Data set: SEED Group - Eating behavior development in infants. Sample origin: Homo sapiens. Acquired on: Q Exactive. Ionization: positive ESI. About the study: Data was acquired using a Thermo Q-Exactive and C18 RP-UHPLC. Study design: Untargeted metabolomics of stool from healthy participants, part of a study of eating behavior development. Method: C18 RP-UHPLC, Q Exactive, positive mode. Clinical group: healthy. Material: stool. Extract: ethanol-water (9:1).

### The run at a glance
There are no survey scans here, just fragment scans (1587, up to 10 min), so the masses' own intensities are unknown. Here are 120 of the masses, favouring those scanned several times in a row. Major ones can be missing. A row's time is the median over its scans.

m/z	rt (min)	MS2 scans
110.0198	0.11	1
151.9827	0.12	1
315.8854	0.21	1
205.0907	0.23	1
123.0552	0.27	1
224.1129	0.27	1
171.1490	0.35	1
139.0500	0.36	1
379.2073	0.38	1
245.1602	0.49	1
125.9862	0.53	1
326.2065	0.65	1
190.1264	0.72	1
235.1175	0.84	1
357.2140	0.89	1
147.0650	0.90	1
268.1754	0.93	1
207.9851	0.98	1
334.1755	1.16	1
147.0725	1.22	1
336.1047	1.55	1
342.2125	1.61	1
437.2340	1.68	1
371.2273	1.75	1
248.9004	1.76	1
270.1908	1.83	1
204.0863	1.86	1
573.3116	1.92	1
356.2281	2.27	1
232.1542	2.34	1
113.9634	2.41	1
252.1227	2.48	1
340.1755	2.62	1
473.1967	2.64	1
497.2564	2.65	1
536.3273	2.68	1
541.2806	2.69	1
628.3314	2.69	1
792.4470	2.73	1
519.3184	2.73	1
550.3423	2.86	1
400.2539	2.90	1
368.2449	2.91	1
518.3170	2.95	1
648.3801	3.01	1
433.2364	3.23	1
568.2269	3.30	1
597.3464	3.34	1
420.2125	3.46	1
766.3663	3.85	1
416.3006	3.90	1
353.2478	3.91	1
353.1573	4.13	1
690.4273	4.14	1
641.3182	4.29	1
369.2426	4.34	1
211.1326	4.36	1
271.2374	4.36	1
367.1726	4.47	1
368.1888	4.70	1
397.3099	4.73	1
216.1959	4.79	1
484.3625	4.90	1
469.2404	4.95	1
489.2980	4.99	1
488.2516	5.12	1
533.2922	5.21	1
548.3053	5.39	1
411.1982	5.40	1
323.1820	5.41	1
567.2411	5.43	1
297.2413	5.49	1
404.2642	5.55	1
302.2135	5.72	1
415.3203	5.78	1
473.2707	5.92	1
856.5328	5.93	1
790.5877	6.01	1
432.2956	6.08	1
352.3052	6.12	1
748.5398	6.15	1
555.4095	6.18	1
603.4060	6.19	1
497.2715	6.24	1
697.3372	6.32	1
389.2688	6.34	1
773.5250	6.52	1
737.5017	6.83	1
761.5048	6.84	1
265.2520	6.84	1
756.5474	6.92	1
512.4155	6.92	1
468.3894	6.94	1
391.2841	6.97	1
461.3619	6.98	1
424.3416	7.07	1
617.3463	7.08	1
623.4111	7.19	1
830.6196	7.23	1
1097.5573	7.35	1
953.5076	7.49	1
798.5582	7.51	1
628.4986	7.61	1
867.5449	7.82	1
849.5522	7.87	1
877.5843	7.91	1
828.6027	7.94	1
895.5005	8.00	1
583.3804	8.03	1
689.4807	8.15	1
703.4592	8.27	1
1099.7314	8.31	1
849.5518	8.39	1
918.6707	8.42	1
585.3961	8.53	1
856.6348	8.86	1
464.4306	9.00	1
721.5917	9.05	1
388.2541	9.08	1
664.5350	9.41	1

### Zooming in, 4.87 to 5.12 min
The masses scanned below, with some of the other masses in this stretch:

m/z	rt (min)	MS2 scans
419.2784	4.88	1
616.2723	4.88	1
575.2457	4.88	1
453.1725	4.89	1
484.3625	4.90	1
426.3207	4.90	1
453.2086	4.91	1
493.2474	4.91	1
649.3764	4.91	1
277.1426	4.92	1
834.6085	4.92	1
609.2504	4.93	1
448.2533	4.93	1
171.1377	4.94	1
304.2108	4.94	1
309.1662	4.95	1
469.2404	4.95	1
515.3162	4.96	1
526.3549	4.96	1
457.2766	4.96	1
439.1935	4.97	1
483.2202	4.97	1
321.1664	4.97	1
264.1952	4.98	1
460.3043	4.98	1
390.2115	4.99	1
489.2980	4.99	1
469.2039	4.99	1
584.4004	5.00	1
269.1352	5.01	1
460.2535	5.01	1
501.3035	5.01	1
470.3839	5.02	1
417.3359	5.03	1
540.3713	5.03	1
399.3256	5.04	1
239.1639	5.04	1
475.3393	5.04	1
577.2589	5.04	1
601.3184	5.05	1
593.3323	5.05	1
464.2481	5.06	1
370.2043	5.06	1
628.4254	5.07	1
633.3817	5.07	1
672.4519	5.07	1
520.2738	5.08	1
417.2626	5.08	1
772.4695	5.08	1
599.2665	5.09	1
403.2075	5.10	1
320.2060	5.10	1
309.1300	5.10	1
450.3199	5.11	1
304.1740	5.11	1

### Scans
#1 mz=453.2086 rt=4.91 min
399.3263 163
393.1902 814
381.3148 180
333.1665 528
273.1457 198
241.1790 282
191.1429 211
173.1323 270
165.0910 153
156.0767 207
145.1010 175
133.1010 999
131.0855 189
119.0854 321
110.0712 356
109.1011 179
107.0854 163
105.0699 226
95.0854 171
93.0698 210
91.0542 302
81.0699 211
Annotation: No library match. Tentative formulas, best first: C19H29N6O7+ 0.10. Neutral losses: C6H12O6 to 273.1457. Fragments with one fitting formula: 173.1323 C13H17+, 156.0767 C6H10N3O2+, 145.1010 C11H13+, 131.0855 C10H11+, 119.0854 C9H11+, 110.0712 C5H8N3+, 109.1011 C8H13+, 107.0854 C8H11+, 105.0699 C8H9+, 95.0854 C7H11+, 93.0698 C7H9+, 91.0542 C7H7+, 81.0699 C6H9+.

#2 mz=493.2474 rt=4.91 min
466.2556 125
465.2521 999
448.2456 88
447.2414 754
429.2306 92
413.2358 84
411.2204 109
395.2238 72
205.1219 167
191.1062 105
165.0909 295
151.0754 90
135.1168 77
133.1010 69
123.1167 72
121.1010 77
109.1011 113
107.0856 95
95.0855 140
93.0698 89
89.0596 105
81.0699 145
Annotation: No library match. Tentative formulas, best first: C32H33N2O3+ 0.73. The first would be C32H32N2O3 as [M+H]+. Under C32H33N2O3+: assigned product ions: 465.2521 C31H33N2O2+, 447.2414 C31H31N2O+, 429.2306 C31H29N2+, 205.1219 C13H17O2+, 191.1062 C12H15O2+, 165.0909 C10H13O2+, 151.0754 C9H11O2+, 135.1168 C10H15+, 123.1167 C9H15+, 121.1010 C9H13+, 109.1011 C8H13+, 107.0856 C8H11+, 95.0855 C7H11+, 93.0698 C7H9+, 81.0699 C6H9+. Neutral losses: CO to 465.2521, CH2O2 to 447.2414.

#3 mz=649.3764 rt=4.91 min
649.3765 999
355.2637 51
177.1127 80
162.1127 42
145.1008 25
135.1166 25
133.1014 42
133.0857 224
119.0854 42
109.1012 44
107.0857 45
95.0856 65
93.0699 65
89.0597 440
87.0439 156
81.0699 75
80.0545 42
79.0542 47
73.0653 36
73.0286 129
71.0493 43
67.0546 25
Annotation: C30H58NaO13+; most likely C30H58O13 as [M+Na]+. No structure assigned. This ion alone may not settle the call. Confidence 0.79.
Assigned peaks:
- 649.3765: C30H58NaO13+ (precursor)
- 355.2637: C24H35O2+
- 177.1127: C8H17O4+
- 145.1008: C11H13+
- 135.1166: C10H15+
- 119.0854: C9H11+
- 109.1012: C8H13+
- 107.0857: C8H11+
- 95.0856: C7H11+
- 93.0699: C7H9+
- 89.0597: C4H9O2+
- 87.0439: C4H7O2+
- 81.0699: C6H9+
- 79.0542: C6H7+
- 73.0653: C4H9O+
- 73.0286: C3H5O2+
- 71.0493: C4H7O+
- 67.0546: C5H7+

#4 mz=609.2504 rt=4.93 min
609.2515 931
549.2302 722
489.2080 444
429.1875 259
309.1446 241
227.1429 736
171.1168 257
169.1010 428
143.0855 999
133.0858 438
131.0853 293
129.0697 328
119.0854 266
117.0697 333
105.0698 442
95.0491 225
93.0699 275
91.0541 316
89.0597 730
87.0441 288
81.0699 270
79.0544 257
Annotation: C28H42NaO13+; most likely C28H42O13 as [M+Na]+. No structure assigned. Confidence 0.80.
Assigned peaks:
- 609.2515: C28H42NaO13+ (precursor)
- 549.2302: C26H38NaO11+
- 489.2080: C24H34NaO9+
- 429.1875: C22H30NaO7+
- 309.1446: C18H22NaO3+
- 227.1429: C16H19O+
- 171.1168: C13H15+
- 169.1010: C13H13+
- 143.0855: C11H11+
- 131.0853: C10H11+
- 129.0697: C10H9+
- 119.0854: C9H11+
- 117.0697: C9H9+
- 105.0698: C8H9+
- 95.0491: C6H7O+
- 93.0699: C7H9+
- 91.0541: C7H7+
- 89.0597: C4H9O2+
- 87.0441: C4H7O2+
- 81.0699: C6H9+
- 79.0544: C6H7+

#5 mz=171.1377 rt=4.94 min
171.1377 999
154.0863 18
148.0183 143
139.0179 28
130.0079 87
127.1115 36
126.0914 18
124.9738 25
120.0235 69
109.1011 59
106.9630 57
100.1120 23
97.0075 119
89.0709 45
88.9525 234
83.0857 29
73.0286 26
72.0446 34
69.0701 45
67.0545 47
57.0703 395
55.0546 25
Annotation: Tentatively 2-hydroxyethyl octanoate, CCCCCCCC(=O)OCCO or a related isomer (C10H20O3, [M+H-H2O]+).

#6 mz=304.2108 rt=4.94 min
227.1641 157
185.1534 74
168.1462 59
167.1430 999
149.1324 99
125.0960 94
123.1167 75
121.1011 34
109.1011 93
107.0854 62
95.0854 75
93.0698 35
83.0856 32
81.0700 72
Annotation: C15H30NO5+; most likely C15H26O5 as [M+NH4]+. No structure assigned. Confidence 0.81.
Assigned peaks:
- 227.1641: C13H23O3+
- 185.1534: C11H21O2+
- 167.1430: C11H19O+
- 149.1324: C11H17+
- 125.0960: C8H13O+
- 123.1167: C9H15+
- 109.1011: C8H13+
- 107.0854: C8H11+
- 95.0854: C7H11+
- 81.0700: C6H9+

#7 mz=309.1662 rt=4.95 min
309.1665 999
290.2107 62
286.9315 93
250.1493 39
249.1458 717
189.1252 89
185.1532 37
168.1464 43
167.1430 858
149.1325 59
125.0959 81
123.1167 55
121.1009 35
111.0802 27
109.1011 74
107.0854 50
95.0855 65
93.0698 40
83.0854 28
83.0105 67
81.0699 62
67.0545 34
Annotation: Appears at about the same time as scan 6, and together they fit one molecule, C15H26O5, as [M+NH4]+ there and [M+Na]+ here. That would make the ion C15H26NaO5+.
Assigned peaks:
- 309.1665: C15H26NaO5+ (precursor)
- 249.1458: C13H22NaO3+
- 189.1252: C11H18NaO+
- 185.1532: C11H21O2+
- 167.1430: C11H19O+
- 149.1325: C11H17+
- 125.0959: C8H13O+
- 123.1167: C9H15+
- 121.1009: C9H13+
- 109.1011: C8H13+
- 107.0854: C8H11+
- 95.0855: C7H11+
- 93.0698: C7H9+
- 83.0105: C2H4NaO2+
- 81.0699: C6H9+

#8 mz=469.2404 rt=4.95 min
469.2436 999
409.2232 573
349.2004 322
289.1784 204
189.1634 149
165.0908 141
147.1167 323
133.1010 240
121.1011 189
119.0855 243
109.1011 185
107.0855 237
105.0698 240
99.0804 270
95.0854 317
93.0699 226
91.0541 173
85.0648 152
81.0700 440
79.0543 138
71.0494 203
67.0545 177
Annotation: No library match. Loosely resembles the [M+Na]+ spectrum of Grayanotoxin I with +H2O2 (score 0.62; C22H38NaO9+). Tentative formulas, best first: C24H37O9+ 0.24. Neutral losses: C6H12O6 to 289.1784. Fragments with one fitting formula: 147.1167 C11H15+, 121.1011 C9H13+, 119.0855 C9H11+, 109.1011 C8H13+, 107.0855 C8H11+, 105.0698 C8H9+, 99.0804 C6H11O+, 95.0854 C7H11+, 93.0699 C7H9+, 91.0541 C7H7+, 85.0648 C5H9O+, 81.0700 C6H9+, 79.0543 C6H7+, 71.0494 C4H7O+, 67.0545 C5H7+.

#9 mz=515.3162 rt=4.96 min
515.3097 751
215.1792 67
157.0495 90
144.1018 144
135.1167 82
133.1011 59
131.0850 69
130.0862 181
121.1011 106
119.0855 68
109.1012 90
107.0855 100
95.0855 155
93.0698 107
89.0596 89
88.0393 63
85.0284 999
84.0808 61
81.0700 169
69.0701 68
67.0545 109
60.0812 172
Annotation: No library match. No formula scored well. Fragments with one fitting formula: 144.1018 C7H14NO2+, 135.1167 C10H15+, 131.0850 C10H11+, 130.0862 C6H12NO2+, 121.1011 C9H13+, 119.0855 C9H11+, 109.1012 C8H13+, 107.0855 C8H11+, 95.0855 C7H11+, 93.0698 C7H9+, 89.0596 C4H9O2+, 88.0393 C3H6NO2+, 85.0284 C4H5O2+, 84.0808 C5H10N+, 81.0700 C6H9+, 69.0701 C5H9+, 67.0545 C5H7+, 60.0812 C3H10N+.

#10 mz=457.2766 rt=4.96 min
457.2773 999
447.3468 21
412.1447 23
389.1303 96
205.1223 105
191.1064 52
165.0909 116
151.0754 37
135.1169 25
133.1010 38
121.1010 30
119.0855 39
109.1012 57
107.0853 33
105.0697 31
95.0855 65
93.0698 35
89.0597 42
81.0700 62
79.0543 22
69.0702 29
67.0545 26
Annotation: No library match. No formula scored well. Fragments with one fitting formula: 135.1169 C10H15+, 121.1010 C9H13+, 119.0855 C9H11+, 109.1012 C8H13+, 107.0853 C8H11+, 105.0697 C8H9+, 95.0855 C7H11+, 93.0698 C7H9+, 89.0597 C4H9O2+, 81.0700 C6H9+, 79.0543 C6H7+, 69.0702 C5H9+, 67.0545 C5H7+.

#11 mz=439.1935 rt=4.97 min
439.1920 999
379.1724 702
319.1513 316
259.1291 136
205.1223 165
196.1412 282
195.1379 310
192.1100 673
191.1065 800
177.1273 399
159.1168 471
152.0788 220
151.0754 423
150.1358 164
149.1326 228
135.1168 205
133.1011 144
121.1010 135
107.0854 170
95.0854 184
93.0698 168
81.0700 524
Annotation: C20H32NaO9+; most likely C20H32O9 as [M+Na]+. No structure assigned. A better scan would help confirm this. Confidence 0.89.
Assigned peaks:
- 439.1920: C20H32NaO9+ (precursor)
- 379.1724: C18H28NaO7+
- 319.1513: C16H24NaO5+
- 259.1291: C14H20NaO3+
- 205.1223: C13H17O2+
- 195.1379: C12H19O2+
- 191.1065: C12H15O2+
- 177.1273: C12H17O+
- 159.1168: C12H15+
- 151.0754: C9H11O2+
- 149.1326: C11H17+
- 135.1168: C10H15+
- 121.1010: C9H13+
- 107.0854: C8H11+
- 95.0854: C7H11+
- 93.0698: C7H9+
- 81.0700: C6H9+

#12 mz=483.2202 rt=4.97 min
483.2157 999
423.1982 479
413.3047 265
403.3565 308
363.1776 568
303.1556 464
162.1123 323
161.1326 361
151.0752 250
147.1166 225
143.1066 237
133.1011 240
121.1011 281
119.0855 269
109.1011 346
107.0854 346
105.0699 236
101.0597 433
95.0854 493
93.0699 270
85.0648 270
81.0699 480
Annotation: Best ion formula, uncertain: C22H36NaO10+. This ion alone may not settle the call. Confidence 0.89.
Assigned peaks:
- 483.2157: C22H36NaO10+ (precursor)
- 423.1982: C20H32NaO8+
- 363.1776: C18H28NaO6+
- 303.1556: C16H24NaO4+
- 161.1326: C12H17+
- 151.0752: C9H11O2+
- 147.1166: C11H15+
- 143.1066: C8H15O2+
- 121.1011: C9H13+
- 119.0855: C9H11+
- 109.1011: C8H13+
- 107.0854: C8H11+
- 105.0699: C8H9+
- 101.0597: C5H9O2+
- 95.0854: C7H11+
- 93.0699: C7H9+
- 85.0648: C5H9O+
- 81.0699: C6H9+

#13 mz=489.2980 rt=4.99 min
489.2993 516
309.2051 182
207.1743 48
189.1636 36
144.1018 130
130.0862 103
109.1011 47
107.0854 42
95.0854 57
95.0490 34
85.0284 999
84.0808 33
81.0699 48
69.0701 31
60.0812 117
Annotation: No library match. Tentative formulas, best first: C24H45N2O6S+ 0.29. Fragments with one fitting formula: 144.1018 C7H14NO2+, 130.0862 C6H12NO2+, 95.0854 C7H11+, 85.0284 C4H5O2+, 60.0812 C3H10N+.

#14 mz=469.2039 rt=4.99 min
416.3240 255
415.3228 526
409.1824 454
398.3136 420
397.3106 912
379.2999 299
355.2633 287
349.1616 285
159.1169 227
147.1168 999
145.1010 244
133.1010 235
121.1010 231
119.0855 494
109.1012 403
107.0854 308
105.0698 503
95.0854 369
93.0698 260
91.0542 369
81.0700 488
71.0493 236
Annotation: C21H34NaO10+; most likely C21H34O10 as [M+Na]+. No structure assigned. Confidence 0.76.
Assigned peaks:
- 409.1824: C19H30NaO8+
- 349.1616: C17H26NaO6+
- 159.1169: C12H15+
- 147.1168: C11H15+
- 145.1010: C11H13+
- 121.1010: C9H13+
- 119.0855: C9H11+
- 109.1012: C8H13+
- 107.0854: C8H11+
- 105.0698: C8H9+
- 95.0854: C7H11+
- 93.0698: C7H9+
- 91.0542: C7H7+
- 81.0700: C6H9+
- 71.0493: C4H7O+

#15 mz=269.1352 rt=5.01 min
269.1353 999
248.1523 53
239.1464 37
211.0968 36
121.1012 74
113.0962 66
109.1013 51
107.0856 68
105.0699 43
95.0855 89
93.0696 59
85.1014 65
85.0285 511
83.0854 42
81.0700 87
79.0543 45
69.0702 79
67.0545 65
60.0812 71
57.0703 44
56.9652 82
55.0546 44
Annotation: Best ion formula, uncertain: C12H22NaO5+. The call may need more than this one scan. Confidence 0.57.
Assigned peaks:
- 269.1353: C12H22NaO5+ (precursor)
- 121.1012: C9H13+
- 113.0962: C7H13O+
- 109.1013: C8H13+
- 107.0856: C8H11+
- 105.0699: C8H9+
- 95.0855: C7H11+
- 93.0696: C7H9+
- 85.1014: C6H13+
- 85.0285: C4H5O2+
- 83.0854: C6H11+
- 81.0700: C6H9+
- 79.0543: C6H7+
- 69.0702: C5H9+
- 67.0545: C5H7+
- 57.0703: C4H9+
- 55.0546: C4H7+

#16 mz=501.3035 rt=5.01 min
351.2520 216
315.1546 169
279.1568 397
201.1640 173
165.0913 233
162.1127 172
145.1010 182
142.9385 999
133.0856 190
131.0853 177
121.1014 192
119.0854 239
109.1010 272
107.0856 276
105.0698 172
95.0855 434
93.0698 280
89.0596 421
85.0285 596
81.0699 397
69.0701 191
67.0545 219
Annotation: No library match. No formula scored well. Fragments with one fitting formula: 162.1127 C7H16NO3+, 145.1010 C11H13+, 131.0853 C10H11+, 121.1014 C9H13+, 119.0854 C9H11+, 109.1010 C8H13+, 107.0856 C8H11+, 105.0698 C8H9+, 95.0855 C7H11+, 93.0698 C7H9+, 89.0596 C4H9O2+, 85.0285 C4H5O2+, 81.0699 C6H9+, 69.0701 C5H9+, 67.0545 C5H7+.

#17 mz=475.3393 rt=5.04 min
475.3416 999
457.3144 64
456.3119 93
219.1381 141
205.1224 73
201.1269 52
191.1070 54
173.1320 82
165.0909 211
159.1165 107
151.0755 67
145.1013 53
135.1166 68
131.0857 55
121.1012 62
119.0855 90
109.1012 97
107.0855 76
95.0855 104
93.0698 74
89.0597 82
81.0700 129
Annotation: Best ion formula, uncertain: C27H48NaO5+. Confidence 0.59.
Assigned peaks:
- 475.3416: C27H48NaO5+ (precursor)
- 219.1381: C14H19O2+
- 205.1224: C13H17O2+
- 201.1269: C14H17O+
- 191.1070: C12H15O2+
- 173.1320: C13H17+
- 165.0909: C10H13O2+
- 159.1165: C12H15+
- 151.0755: C9H11O2+
- 145.1013: C11H13+
- 135.1166: C10H15+
- 131.0857: C10H11+
- 121.1012: C9H13+
- 119.0855: C9H11+
- 109.1012: C8H13+
- 107.0855: C8H11+
- 95.0855: C7H11+
- 93.0698: C7H9+
- 81.0700: C6H9+

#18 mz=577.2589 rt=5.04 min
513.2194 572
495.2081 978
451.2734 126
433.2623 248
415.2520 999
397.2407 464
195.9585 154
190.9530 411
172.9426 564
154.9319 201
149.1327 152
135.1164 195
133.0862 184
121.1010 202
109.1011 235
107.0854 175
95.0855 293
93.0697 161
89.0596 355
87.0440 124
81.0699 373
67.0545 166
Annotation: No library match. No formula scored well. Fragments with one fitting formula: 149.1327 C11H17+, 135.1164 C10H15+, 121.1010 C9H13+, 109.1011 C8H13+, 107.0854 C8H11+, 95.0855 C7H11+, 93.0697 C7H9+, 89.0596 C4H9O2+, 87.0440 C4H7O2+, 81.0699 C6H9+, 67.0545 C5H7+.

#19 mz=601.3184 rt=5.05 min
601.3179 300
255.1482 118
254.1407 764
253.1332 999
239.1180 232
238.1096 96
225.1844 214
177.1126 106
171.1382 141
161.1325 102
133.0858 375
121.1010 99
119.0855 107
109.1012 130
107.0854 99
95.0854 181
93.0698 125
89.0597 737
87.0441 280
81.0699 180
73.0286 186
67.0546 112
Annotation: C28H50NaO12+; most likely C28H50O12 as [M+Na]+. No structure assigned. This ion alone may not settle the call. Confidence 0.72.
Assigned peaks:
- 601.3179: C28H50NaO12+ (precursor)
- 225.1844: C14H25O2+
- 177.1126: C8H17O4+
- 171.1382: C10H19O2+
- 161.1325: C12H17+
- 121.1010: C9H13+
- 119.0855: C9H11+
- 109.1012: C8H13+
- 107.0854: C8H11+
- 95.0854: C7H11+
- 93.0698: C7H9+
- 89.0597: C4H9O2+
- 87.0441: C4H7O2+
- 81.0699: C6H9+
- 73.0286: C3H5O2+
- 67.0546: C5H7+

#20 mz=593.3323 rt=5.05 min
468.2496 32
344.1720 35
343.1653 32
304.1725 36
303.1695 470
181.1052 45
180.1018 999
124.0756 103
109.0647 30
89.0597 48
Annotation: Tentatively Urobilinogen, CCC1=C(C)C(Cc2[nH]c(Cc3[nH]c(CC4NC(=O)C(C)=C4CC)c(C)c3CCC(=O)O)c(CCC(=O)O)c2C)NC1=O (C33H44N4O6, [M+H]+). Confidence 0.68.
Ranked candidates for C33H44N4O6 [M+H]+:
- Urobilinogen, CCC1=C(C)C(Cc2[nH]c(Cc3[nH]c(CC4NC(=O)C(C)=C4CC)c(C)c3CCC(=O)O)c(CCC(=O)O)c2C)NC1=O (0.68)
- CCC1=C(C)C(Cc2[nH]c(Cc3[nH]c(CC4NC(=O)C(CC)=C4C)c(C)c3CCC(=O)O)c(CCC(=O)O)c2C)NC1=O (0.06)
- something else (0.26)
Assigned peaks:
- 303.1695: C17H23N2O3+
- 180.1018: C10H14NO2+
- 124.0756: C7H10NO+

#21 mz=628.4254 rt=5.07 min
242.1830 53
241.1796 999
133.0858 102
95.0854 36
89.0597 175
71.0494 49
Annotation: C30H62NO12+; most likely C30H58O12 as [M+NH4]+. No structure assigned. Confidence 0.85.
Assigned peaks:
- 241.1796: C14H25O3+
- 89.0597: C4H9O2+
- 71.0494: C4H7O+

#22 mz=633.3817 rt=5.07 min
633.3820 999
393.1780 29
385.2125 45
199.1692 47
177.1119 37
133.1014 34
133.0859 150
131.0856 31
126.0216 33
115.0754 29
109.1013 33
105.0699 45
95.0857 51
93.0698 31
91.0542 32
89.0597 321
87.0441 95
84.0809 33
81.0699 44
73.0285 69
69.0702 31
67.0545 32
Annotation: Elutes with scan 21, and together they fit one molecule, C30H58O12, as [M+NH4]+ there and [M+Na]+ here. From this scan alone: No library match. No formula scored well. Fragments with one fitting formula: 131.0856 C10H11+, 115.0754 C6H11O2+, 109.1013 C8H13+, 105.0699 C8H9+, 95.0857 C7H11+, 93.0698 C7H9+, 91.0542 C7H7+, 89.0597 C4H9O2+, 87.0441 C4H7O2+, 84.0809 C5H10N+, 81.0699 C6H9+, 73.0285 C3H5O2+, 69.0702 C5H9+, 67.0545 C5H7+.

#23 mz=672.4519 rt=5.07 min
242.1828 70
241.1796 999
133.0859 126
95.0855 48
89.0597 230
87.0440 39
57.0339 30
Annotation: C32H66NO13+; most likely C32H62O13 as [M+NH4]+. No structure assigned. Confidence 0.86.
Assigned peaks:
- 241.1796: C14H25O3+
- 95.0855: C7H11+
- 89.0597: C4H9O2+

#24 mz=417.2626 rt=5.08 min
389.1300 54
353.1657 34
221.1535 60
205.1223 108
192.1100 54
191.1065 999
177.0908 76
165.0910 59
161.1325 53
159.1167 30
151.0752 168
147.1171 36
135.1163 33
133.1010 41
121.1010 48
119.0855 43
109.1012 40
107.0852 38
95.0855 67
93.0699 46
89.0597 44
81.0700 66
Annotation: Best ion formula, uncertain: C25H37O5+. Confidence 0.78.
Assigned peaks:
- 221.1535: C14H21O2+
- 205.1223: C13H17O2+
- 191.1065: C12H15O2+
- 177.0908: C11H13O2+
- 165.0910: C10H13O2+
- 161.1325: C12H17+
- 151.0752: C9H11O2+
- 121.1010: C9H13+
- 119.0855: C9H11+
- 109.1012: C8H13+
- 95.0855: C7H11+
- 93.0699: C7H9+
- 81.0700: C6H9+

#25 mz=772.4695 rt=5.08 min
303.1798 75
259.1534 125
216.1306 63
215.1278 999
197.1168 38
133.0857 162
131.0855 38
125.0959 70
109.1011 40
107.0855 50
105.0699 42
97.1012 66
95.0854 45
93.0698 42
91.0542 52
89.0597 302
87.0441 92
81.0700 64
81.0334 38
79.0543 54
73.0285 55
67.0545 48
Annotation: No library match. No formula scored well. Fragments with one fitting formula: 97.1012 C7H13+, 91.0542 C7H7+, 89.0597 C4H9O2+, 87.0441 C4H7O2+, 81.0700 C6H9+, 79.0543 C6H7+, 73.0285 C3H5O2+.

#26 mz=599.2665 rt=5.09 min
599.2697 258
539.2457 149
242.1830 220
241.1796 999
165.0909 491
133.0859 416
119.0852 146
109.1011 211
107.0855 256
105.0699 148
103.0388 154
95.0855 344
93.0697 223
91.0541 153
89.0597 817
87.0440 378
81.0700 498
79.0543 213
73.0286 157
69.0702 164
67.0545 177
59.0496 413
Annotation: C27H44NaO13+; most likely C27H44O13 as [M+Na]+. No structure assigned. This ion alone may not settle the call. Confidence 0.72.
Assigned peaks:
- 599.2697: C27H44NaO13+ (precursor)
- 539.2457: C25H40NaO11+
- 241.1796: C14H25O3+
- 165.0909: C10H13O2+
- 119.0852: C9H11+
- 109.1011: C8H13+
- 107.0855: C8H11+
- 105.0699: C8H9+
- 103.0388: C4H7O3+
- 95.0855: C7H11+
- 93.0697: C7H9+
- 91.0541: C7H7+
- 89.0597: C4H9O2+
- 87.0440: C4H7O2+
- 81.0700: C6H9+
- 79.0543: C6H7+
- 73.0286: C3H5O2+
- 69.0702: C5H9+
- 67.0545: C5H7+
- 59.0496: C3H7O+

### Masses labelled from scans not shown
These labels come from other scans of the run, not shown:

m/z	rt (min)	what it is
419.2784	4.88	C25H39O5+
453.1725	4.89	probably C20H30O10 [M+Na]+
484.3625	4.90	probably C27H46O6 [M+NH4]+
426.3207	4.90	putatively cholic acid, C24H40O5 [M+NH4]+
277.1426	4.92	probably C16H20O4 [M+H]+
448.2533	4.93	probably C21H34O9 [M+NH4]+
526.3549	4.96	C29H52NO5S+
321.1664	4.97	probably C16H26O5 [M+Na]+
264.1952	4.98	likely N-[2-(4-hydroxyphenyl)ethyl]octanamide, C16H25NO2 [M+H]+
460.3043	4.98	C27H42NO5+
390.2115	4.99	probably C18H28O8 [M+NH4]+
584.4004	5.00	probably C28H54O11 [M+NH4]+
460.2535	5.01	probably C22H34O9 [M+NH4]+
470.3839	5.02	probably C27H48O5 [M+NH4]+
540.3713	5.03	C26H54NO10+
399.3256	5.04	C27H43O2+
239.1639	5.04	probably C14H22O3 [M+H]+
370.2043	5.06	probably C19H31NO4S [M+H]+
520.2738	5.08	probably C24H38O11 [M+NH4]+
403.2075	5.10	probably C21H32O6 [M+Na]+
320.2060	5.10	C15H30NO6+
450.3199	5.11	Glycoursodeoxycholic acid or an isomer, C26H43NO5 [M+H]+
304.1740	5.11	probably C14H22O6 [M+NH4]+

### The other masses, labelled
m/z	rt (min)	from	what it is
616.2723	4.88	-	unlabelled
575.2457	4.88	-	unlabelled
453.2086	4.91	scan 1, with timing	probably [M+Na]+ of the molecule that gives 448.2533 (C21H34O9)
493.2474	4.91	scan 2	unlabelled
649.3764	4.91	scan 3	probably C30H58O13 [M+Na]+
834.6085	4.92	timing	probably [2M+NH4]+ of the molecule that gives 426.3207 (putatively cholic acid)
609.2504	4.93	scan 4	probably C28H42O13 [M+Na]+
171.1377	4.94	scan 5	tentatively 2-hydroxyethyl octanoate or an isomer, C10H20O3 [M+H-H2O]+
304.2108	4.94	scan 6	probably C15H26O5 [M+NH4]+
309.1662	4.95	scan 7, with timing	probably [M+Na]+ of the molecule that gives 304.2108 (C15H26O5)
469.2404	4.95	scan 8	unlabelled
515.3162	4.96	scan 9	unlabelled
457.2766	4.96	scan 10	unlabelled
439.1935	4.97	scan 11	probably C20H32O9 [M+Na]+
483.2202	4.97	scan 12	tentatively C22H36NaO10+
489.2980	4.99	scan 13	unlabelled
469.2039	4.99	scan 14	probably C21H34O10 [M+Na]+
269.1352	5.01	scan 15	tentatively C12H22NaO5+
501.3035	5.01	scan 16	unlabelled
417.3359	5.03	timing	probably [M+H-2H2O]+ of the molecule that gives 470.3839 (C27H48O5)
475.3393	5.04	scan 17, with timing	probably [M+Na]+ of the molecule that gives 470.3839 (C27H48O5)
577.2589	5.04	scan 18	unlabelled
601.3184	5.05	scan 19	probably C28H50O12 [M+Na]+
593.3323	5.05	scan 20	tentatively Urobilinogen, C33H44N4O6 [M+H]+
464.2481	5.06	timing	probably [M+NH4]+ of the molecule that gives 469.2039 (C21H34O10)
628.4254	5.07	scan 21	probably C30H58O12 [M+NH4]+
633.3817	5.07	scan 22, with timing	probably [M+Na]+ of the molecule that gives 628.4254 (C30H58O12)
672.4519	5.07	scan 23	probably C32H62O13 [M+NH4]+
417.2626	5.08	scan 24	tentatively C25H37O5+
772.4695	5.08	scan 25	unlabelled
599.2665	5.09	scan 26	probably C27H44O13 [M+Na]+
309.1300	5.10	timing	probably [M+Na]+ of the molecule that gives 304.1740 (C14H22O6)

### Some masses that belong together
- At 4.90 min, 2 masses probably come from one molecule, putatively cholic acid (C24H40O5): 426.3207 [M+NH4]+ and 834.6085 [2M+NH4]+.
- At 4.93 min, 2 masses probably come from one molecule, C21H34O9: 448.2533 [M+NH4]+ and 453.2086 [M+Na]+.
- At 4.94 min, 2 masses probably come from one molecule, C15H26O5: 304.2108 [M+NH4]+ and 309.1662 [M+Na]+.
- At 4.99 min, 2 masses probably come from one molecule, C21H34O10: 469.2039 [M+Na]+ and 464.2481 [M+NH4]+.
- At 5.02 min, 3 masses probably come from one molecule, C27H48O5: 470.3839 [M+NH4]+, 475.3393 [M+Na]+ and 417.3359 [M+H-2H2O]+.
- At 5.07 min, 2 masses probably come from one molecule, C30H58O12: 628.4254 [M+NH4]+ and 633.3817 [M+Na]+.
- At 5.11 min, 2 masses probably come from one molecule, C14H22O6: 304.1740 [M+NH4]+ and 309.1300 [M+Na]+.